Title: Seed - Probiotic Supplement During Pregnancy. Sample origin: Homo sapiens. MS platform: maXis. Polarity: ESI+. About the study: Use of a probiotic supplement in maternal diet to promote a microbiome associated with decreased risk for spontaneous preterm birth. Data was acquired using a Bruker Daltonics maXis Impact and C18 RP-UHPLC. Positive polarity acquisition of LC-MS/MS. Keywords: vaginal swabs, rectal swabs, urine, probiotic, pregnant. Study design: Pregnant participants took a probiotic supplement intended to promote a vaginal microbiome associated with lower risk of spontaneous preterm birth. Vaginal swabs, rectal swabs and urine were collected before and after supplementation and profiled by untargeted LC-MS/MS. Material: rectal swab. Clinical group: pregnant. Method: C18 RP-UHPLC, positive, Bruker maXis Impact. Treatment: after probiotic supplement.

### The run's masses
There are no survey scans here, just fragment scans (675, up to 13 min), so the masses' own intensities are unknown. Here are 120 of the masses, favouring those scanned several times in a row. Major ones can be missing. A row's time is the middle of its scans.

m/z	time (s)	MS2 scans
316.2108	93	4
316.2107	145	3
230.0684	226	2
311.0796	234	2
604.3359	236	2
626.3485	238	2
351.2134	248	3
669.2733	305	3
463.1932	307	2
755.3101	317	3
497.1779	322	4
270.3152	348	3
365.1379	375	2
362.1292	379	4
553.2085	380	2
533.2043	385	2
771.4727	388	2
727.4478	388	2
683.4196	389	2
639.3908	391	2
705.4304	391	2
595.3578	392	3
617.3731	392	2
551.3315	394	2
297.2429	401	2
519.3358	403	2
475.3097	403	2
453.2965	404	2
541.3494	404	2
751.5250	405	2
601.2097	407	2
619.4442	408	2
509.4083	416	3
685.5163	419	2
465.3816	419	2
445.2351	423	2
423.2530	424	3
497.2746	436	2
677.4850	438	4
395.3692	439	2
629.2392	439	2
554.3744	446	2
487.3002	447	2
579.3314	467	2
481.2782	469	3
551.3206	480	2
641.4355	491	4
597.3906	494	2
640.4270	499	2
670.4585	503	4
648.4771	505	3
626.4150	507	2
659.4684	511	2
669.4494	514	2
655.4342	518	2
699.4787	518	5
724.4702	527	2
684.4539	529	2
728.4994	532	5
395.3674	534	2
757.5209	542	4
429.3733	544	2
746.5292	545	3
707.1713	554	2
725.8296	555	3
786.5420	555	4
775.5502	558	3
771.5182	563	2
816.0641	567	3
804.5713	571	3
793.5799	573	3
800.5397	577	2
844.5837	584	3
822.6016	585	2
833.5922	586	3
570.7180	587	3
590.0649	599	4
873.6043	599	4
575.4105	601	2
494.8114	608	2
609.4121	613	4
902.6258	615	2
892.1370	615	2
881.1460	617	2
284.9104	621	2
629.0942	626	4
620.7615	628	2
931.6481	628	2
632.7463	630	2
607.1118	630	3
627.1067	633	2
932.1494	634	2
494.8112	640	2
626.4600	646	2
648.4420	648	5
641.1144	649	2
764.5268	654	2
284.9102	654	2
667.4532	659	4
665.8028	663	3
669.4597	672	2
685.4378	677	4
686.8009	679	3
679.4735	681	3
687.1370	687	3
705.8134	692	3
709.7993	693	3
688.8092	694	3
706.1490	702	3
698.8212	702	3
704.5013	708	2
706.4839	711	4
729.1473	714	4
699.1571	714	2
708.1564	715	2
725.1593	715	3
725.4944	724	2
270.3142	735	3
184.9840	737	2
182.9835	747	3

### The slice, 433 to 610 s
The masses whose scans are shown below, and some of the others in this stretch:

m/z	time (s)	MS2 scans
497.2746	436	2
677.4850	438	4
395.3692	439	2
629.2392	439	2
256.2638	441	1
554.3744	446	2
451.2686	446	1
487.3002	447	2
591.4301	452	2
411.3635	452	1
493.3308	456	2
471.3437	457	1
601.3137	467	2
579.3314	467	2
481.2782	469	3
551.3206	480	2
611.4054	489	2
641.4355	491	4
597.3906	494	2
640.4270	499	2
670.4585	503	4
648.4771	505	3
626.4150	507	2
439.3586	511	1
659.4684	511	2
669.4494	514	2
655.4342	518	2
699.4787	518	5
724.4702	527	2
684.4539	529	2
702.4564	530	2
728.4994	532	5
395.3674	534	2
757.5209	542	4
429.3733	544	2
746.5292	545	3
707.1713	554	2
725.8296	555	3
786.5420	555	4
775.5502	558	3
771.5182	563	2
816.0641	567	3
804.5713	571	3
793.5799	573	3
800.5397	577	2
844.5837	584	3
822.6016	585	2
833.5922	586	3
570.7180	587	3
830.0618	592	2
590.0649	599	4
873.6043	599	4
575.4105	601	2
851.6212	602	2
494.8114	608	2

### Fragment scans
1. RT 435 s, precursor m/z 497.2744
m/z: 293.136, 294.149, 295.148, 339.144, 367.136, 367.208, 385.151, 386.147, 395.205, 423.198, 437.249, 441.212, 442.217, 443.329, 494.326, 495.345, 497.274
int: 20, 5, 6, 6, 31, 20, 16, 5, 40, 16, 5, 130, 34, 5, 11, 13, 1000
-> C24H42NaO9+; most likely C24H42O9 as [M+Na]+. No structure assigned. Another ion of the same compound would help confirm this. (p = 0.87).
Peak assignments: 293.136 C14H22NaO5+; 339.144 C15H24NaO7+; 367.136 C16H24NaO8+; 385.151 C16H26NaO9+; 423.198 C20H32NaO8+ (loss of C4H10O); 441.212 C20H34NaO9+ (loss of C4H8); 497.274 precursor

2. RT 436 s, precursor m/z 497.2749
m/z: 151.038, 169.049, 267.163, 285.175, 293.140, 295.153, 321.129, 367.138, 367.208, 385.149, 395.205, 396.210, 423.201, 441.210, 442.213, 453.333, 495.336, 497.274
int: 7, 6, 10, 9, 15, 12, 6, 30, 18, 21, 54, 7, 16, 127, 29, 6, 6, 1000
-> C24H42NaO9+; most likely C24H42O9 as [M+Na]+. No structure assigned. Another ion of the same compound would help confirm this. (p = 0.85).
Peak assignments: 169.049 C8H9O4+; 321.129 C15H22NaO6+; 367.138 C16H24NaO8+; 367.208 C18H32NaO6+; 385.149 C16H26NaO9+; 423.201 C20H32NaO8+ (loss of C4H10O); 441.210 C20H34NaO9+ (loss of C4H8); 497.274 precursor

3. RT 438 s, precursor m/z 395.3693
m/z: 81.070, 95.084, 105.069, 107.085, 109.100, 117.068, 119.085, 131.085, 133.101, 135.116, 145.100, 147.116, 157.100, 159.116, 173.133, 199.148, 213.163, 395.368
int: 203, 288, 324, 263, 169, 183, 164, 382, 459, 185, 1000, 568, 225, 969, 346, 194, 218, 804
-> Best ion formula, uncertain: C29H47+. (p = 0.88). Class: Steroids and steroid derivatives.
Peak assignments: 81.070 C6H9+; 95.084 C7H11+; 105.069 C8H9+; 107.085 C8H11+; 109.100 C8H13+; 119.085 C9H11+; 131.085 C10H11+; 133.101 C10H13+; 135.116 C10H15+; 145.100 C11H13+; 147.116 C11H15+; 157.100 C12H13+; 159.116 C12H15+; 173.133 C13H17+; 199.148 C15H19+; 213.163 C16H21+; 395.368 precursor
Chance of each structure: Ikshusterol, CCC(CCC(C)C1CCC2C3C(O)C=C4CC(O)CCC4(C)C3CCC12C)C(C)C as [M+H-2H2O]+ (19%); Stigmast-4-ene-3,6-diol, CCC(CCC(C)C1CCC2C3CC(O)C4=CC(O)CCC4(C)C3CCC12C)C(C)C as [M+H-2H2O]+ (4%); CCC(CCC(C)C1CCC2C3C=CC4=CC=CCC4(C)C3CCC12C)C(C)C as [M+H]+ (4%); none of these (73%)

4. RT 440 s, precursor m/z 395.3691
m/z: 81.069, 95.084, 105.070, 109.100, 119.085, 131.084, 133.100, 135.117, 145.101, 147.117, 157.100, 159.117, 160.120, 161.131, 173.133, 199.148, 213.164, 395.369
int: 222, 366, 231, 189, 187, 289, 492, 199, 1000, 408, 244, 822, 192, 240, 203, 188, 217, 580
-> Best ion formula, uncertain: C29H47+. (p = 0.88). Class: Steroids and steroid derivatives.
Peak assignments: 81.069 C6H9+; 95.084 C7H11+; 105.070 C8H9+; 109.100 C8H13+; 119.085 C9H11+; 131.084 C10H11+; 133.100 C10H13+; 135.117 C10H15+; 145.101 C11H13+; 147.117 C11H15+; 157.100 C12H13+; 159.117 C12H15+; 161.131 C12H17+; 173.133 C13H17+; 199.148 C15H19+; 213.164 C16H21+; 395.369 precursor
Chance of each structure: Ikshusterol, CCC(CCC(C)C1CCC2C3C(O)C=C4CC(O)CCC4(C)C3CCC12C)C(C)C as [M+H-2H2O]+ (19%); Stigmast-4-ene-3,6-diol, CCC(CCC(C)C1CCC2C3CC(O)C4=CC(O)CCC4(C)C3CCC12C)C(C)C as [M+H-2H2O]+ (4%); CCC(CCC(C)C1CCC2C3C=CC4=CC=CCC4(C)C3CCC12C)C(C)C as [M+H]+ (4%); none of these (73%)

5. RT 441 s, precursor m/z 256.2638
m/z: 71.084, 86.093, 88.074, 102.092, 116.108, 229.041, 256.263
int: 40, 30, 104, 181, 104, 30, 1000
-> [M+H]+ of C16H33NO; a weak lead is Palmitamide, CCCCCCCCCCCCCCCC(N)=O or something close to it. (p = 0.65). Class: Fatty Acyls.
Peak assignments: 71.084 C5H11+; 88.074 C4H10NO+; 102.092 C5H12NO+; 116.108 C6H14NO+; 256.263 precursor
Chance of each structure for C16H33NO [M+H]+: Palmitamide, CCCCCCCCCCCCCCCC(N)=O (48%); N-methylpentadecanamide, CCCCCCCCCCCCCCC(=O)NC (5%); none of these (47%)

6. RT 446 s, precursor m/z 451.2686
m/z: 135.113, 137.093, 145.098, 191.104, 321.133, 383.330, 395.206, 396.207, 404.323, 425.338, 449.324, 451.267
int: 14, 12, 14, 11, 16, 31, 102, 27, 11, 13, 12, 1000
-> Best ion formula, uncertain: C25H39O7+. This scan alone may not settle the call.

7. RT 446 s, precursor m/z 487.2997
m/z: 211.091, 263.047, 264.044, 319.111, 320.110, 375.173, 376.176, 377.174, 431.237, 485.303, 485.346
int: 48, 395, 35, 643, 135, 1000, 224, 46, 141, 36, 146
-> Tentatively CC(C)(C)c1cc2c(c(C(C)(C)C)c1)OP(=O)(O)Oc1c(cc(C(C)(C)C)cc1C(C)(C)C)C2 (C29H43O4P, [M+H]+). (p = 0.57). Class: Organic phosphoric acids and derivatives.
Peak assignments: 319.111 C17H20O4P+; 375.173 C21H28O4P+; 431.237 C25H36O4P+ (loss of C4H8)
Chance of each structure for C29H43O4P [M+H]+: CC(C)(C)c1cc2c(c(C(C)(C)C)c1)OP(=O)(O)Oc1c(cc(C(C)(C)C)cc1C(C)(C)C)C2 (57%); none of these (43%)

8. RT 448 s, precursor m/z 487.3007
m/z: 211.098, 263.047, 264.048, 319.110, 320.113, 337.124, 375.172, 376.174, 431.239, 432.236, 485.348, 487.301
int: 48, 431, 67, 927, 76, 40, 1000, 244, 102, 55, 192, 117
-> Tentatively CC(C)(C)c1cc2c(c(C(C)(C)C)c1)OP(=O)(O)Oc1c(cc(C(C)(C)C)cc1C(C)(C)C)C2 (C29H43O4P, [M+H]+). (p = 0.58). Class: Organic phosphoric acids and derivatives.
Peak assignments: 319.110 C17H20O4P+; 375.172 C21H28O4P+; 431.239 C25H36O4P+ (loss of C4H8); 487.301 precursor
Chance of each structure for C29H43O4P [M+H]+: CC(C)(C)c1cc2c(c(C(C)(C)C)c1)OP(=O)(O)Oc1c(cc(C(C)(C)C)cc1C(C)(C)C)C2 (58%); none of these (42%)

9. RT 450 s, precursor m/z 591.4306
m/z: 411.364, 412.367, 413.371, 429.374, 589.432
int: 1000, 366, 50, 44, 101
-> C35H59O7+; most likely C35H58O7 as [M+H]+. No structure assigned. This scan alone may not settle the call. (p = 0.88).
Peak assignments: 411.364 C29H47O+; 429.374 C29H49O2+
Chance of each structure for C35H58O7 [M+H]+: CCC(CCC(C)C1CCC2C3C(=O)C=C4CC(OC5OC(CO)C(O)C(O)C5O)CCC4(C)C3CCC12C)C(C)C (43%); none of these (57%)

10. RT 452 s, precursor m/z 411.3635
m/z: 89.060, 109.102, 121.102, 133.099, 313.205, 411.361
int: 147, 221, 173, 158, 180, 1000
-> Best ion formula, uncertain: C29H47O+.

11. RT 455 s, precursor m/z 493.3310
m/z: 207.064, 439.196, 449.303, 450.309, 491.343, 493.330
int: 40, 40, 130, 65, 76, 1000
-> Best ion formula, uncertain: C30H46NaO4+. Another ion of the same compound would help confirm this. (p = 0.71)

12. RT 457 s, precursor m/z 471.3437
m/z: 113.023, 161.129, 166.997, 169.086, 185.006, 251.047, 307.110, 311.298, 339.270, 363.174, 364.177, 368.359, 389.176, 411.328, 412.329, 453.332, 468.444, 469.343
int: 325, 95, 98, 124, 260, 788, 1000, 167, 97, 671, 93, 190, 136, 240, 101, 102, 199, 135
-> Best ion formula, uncertain: C30H47O4+. This scan alone may not settle the call.

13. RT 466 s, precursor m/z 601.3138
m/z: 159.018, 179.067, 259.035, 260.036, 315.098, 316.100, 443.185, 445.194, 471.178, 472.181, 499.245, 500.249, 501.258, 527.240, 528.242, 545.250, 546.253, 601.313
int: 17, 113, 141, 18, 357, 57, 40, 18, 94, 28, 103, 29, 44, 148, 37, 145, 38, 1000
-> C28H51NaO10P+; most likely C28H51O10P as [M+Na]+. No structure assigned. This scan alone may not settle the call. (p = 0.78).
Peak assignments: 159.018 C4H9NaO3P+; 179.067 C8H12NaO3+; 471.178 C20H33NaO9P+; 527.240 C24H41NaO9P+ (loss of C4H10O); 545.250 C24H43NaO10P+ (loss of C4H8); 601.313 precursor

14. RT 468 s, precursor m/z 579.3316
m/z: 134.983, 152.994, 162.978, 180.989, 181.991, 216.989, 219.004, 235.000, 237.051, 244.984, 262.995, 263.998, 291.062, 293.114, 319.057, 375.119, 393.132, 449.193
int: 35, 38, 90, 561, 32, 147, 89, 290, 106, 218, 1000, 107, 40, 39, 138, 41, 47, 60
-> Comes out with scan 13, and the two masses fit one molecule, C28H51O10P, as [M+Na]+ there and [M+H]+ here. The ion is then C28H52O10P+.
Peak assignments: 162.978 C4H4O5P+; 180.989 C4H6O6P+; 216.989 C7H6O6P+; 219.004 C7H8O6P+; 235.000 C7H8O7P+; 237.051 C8H14O6P+; 244.984 C8H6O7P+; 262.995 C8H8O8P+; 393.132 C16H26O9P+; 449.193 C20H34O9P+
Chance of each structure for C28H51O10P [M+H]+: CCCCOC(=O)CC(C(=O)OCCCC)P(=O)(OCCCC)C(CC(=O)OCCCC)C(=O)OCCCC (in silico) (11%); none of these (89%)

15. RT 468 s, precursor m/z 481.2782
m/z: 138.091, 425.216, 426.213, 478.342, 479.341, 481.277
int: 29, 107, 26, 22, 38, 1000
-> The ion is C24H42NaO8+. Another ion of the same compound would help confirm this.

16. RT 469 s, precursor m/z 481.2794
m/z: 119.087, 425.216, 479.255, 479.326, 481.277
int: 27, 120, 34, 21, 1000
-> C24H42NaO8+; most likely C24H42O8 as [M+Na]+. No structure assigned. Another ion of the same compound would help confirm this. (p = 0.87).
Peak assignments: 119.087 C9H11+; 425.216 C20H34NaO8+ (loss of C4H8); 481.277 precursor

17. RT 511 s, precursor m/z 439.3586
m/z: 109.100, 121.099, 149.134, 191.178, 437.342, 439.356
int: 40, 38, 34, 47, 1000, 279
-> C30H47O2+; most likely C30H46O2 as [M+H]+. No structure assigned.

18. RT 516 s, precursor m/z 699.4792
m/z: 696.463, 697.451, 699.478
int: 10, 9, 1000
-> Best ion formula, uncertain: C40H68NaO8+. This scan alone may not settle the call.

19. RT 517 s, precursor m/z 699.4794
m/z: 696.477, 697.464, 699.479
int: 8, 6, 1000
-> Best ion formula, uncertain: C40H68NaO8+. This scan alone may not settle the call.

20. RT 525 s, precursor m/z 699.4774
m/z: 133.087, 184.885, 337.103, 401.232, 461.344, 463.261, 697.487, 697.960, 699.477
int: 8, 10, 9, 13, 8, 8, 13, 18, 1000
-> Best ion formula, uncertain: C40H68NaO8+. This scan alone may not settle the call.

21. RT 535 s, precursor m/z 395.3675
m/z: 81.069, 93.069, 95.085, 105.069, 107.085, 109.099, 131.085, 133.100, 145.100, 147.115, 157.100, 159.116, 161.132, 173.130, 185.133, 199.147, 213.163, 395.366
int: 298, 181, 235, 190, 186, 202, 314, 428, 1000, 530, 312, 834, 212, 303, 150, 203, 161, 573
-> Best ion formula, uncertain: C29H47+. (p = 0.88). Class: Steroids and steroid derivatives.
Peak assignments: 81.069 C6H9+; 93.069 C7H9+; 95.085 C7H11+; 105.069 C8H9+; 107.085 C8H11+; 131.085 C10H11+; 133.100 C10H13+; 145.100 C11H13+; 147.115 C11H15+; 157.100 C12H13+; 159.116 C12H15+; 161.132 C12H17+; 185.133 C14H17+; 199.147 C15H19+; 213.163 C16H21+; 395.366 precursor
Chance of each structure: Ikshusterol, CCC(CCC(C)C1CCC2C3C(O)C=C4CC(O)CCC4(C)C3CCC12C)C(C)C as [M+H-2H2O]+ (19%); Stigmast-4-ene-3,6-diol, CCC(CCC(C)C1CCC2C3CC(O)C4=CC(O)CCC4(C)C3CCC12C)C(C)C as [M+H-2H2O]+ (4%); CCC(CCC(C)C1CCC2C3C=CC4=CC=CCC4(C)C3CCC12C)C(C)C as [M+H]+ (4%); none of these (73%)

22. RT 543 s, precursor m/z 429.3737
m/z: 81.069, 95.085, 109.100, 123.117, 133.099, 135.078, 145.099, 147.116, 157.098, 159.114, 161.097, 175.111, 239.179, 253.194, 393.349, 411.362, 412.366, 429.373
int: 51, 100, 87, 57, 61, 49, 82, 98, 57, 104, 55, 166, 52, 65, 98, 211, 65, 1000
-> C29H49O2+; most likely C29H48O2 as [M+H]+. No structure assigned. (p = 0.86). Class: Steroids and steroid derivatives.
Peak assignments: 81.069 C6H9+; 95.085 C7H11+; 109.100 C8H13+; 123.117 C9H15+; 147.116 C11H15+; 161.097 C11H13O+; 175.111 C12H15O+; 393.349 C29H45+ (loss of 2 H2O); 411.362 C29H47O+ (loss of H2O); 429.373 precursor
Chance of each structure for C29H48O2 [M+H]+: CCC(CCC(C)C1CCC2C3C(=O)C=C4CC(O)CCC4(C)C3CCC12C)C(C)C (24%); 6alpha-hydroxystigmast-4-en-3-one, CCC(CCC(C)C1CCC2C3CC(O)C4=CC(=O)CCC4(C)C3CCC12C)C(C)C (10%); CCC(CCC(C)C1CCC2C3C(C=O)=C4CC(O)CCC4(C)C3CCC12C)C(C)C (5%); none of these (61%)

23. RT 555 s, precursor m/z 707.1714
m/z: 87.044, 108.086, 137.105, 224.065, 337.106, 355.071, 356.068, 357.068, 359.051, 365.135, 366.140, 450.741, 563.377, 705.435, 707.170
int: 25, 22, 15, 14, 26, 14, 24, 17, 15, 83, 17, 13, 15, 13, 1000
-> Reads as siloxane background ion. This scan alone may not settle the call. (p = 0.93)

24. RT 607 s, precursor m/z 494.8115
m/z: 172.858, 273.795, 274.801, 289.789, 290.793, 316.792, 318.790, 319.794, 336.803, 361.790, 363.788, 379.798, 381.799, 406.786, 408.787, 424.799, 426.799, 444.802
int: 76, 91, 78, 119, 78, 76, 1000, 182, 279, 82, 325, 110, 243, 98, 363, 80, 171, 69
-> Reads as inorganic or metal-containing ion. (p = 0.80)

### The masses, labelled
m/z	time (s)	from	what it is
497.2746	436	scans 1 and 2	probably C24H42O9 [M+Na]+
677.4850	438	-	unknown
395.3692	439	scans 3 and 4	tentatively C29H47+
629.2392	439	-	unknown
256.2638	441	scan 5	tentatively Palmitamide or an isomer, C16H33NO [M+H]+, usually a lab contaminant
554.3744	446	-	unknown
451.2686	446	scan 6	tentatively C25H39O7+
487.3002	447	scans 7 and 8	tentatively CC(C)(C)c1cc2c(c(C(C)(C)C)c1)OP(=O)(O)Oc1c(cc(C(C)(C)C)cc1C(C)(C)C)C2, C29H43O4P [M+H]+, usually a lab contaminant
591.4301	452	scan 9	probably C35H58O7 [M+H]+
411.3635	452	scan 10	tentatively C29H47O+
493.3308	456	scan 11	tentatively C30H46NaO4+
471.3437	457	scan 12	tentatively C30H47O4+
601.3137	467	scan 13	probably C28H51O10P [M+Na]+
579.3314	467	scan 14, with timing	probably [M+H]+ of the molecule that gives 601.3137 (C28H51O10P)
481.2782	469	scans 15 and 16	probably C24H42O8 [M+Na]+
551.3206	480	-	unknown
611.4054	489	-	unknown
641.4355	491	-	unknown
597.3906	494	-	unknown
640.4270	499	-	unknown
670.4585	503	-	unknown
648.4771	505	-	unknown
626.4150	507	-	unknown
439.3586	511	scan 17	probably C30H46O2 [M+H]+
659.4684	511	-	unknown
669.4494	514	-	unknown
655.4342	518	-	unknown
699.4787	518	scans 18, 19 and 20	tentatively C40H68NaO8+
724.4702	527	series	likely an ethoxylated polymer, in a series 44.026 Da apart in neutral mass
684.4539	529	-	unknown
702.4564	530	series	likely an ethoxylated polymer, in a series 44.026 Da apart in neutral mass
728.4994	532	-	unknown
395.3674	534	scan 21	tentatively C29H47+
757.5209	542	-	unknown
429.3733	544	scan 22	probably C29H48O2 [M+H]+
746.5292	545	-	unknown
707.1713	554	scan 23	probably a siloxane background ion
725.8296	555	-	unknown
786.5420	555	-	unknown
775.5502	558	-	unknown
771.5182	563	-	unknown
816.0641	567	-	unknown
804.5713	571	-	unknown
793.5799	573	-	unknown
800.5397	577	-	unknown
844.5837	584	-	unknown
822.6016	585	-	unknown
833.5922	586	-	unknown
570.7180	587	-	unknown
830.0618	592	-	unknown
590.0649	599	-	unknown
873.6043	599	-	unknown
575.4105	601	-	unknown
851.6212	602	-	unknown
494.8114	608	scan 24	probably an inorganic or metal-containing ion

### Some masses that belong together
- At 467 s, 2 masses probably come from one molecule, C28H51O10P: 601.3137 [M+Na]+ and 579.3314 [M+H]+.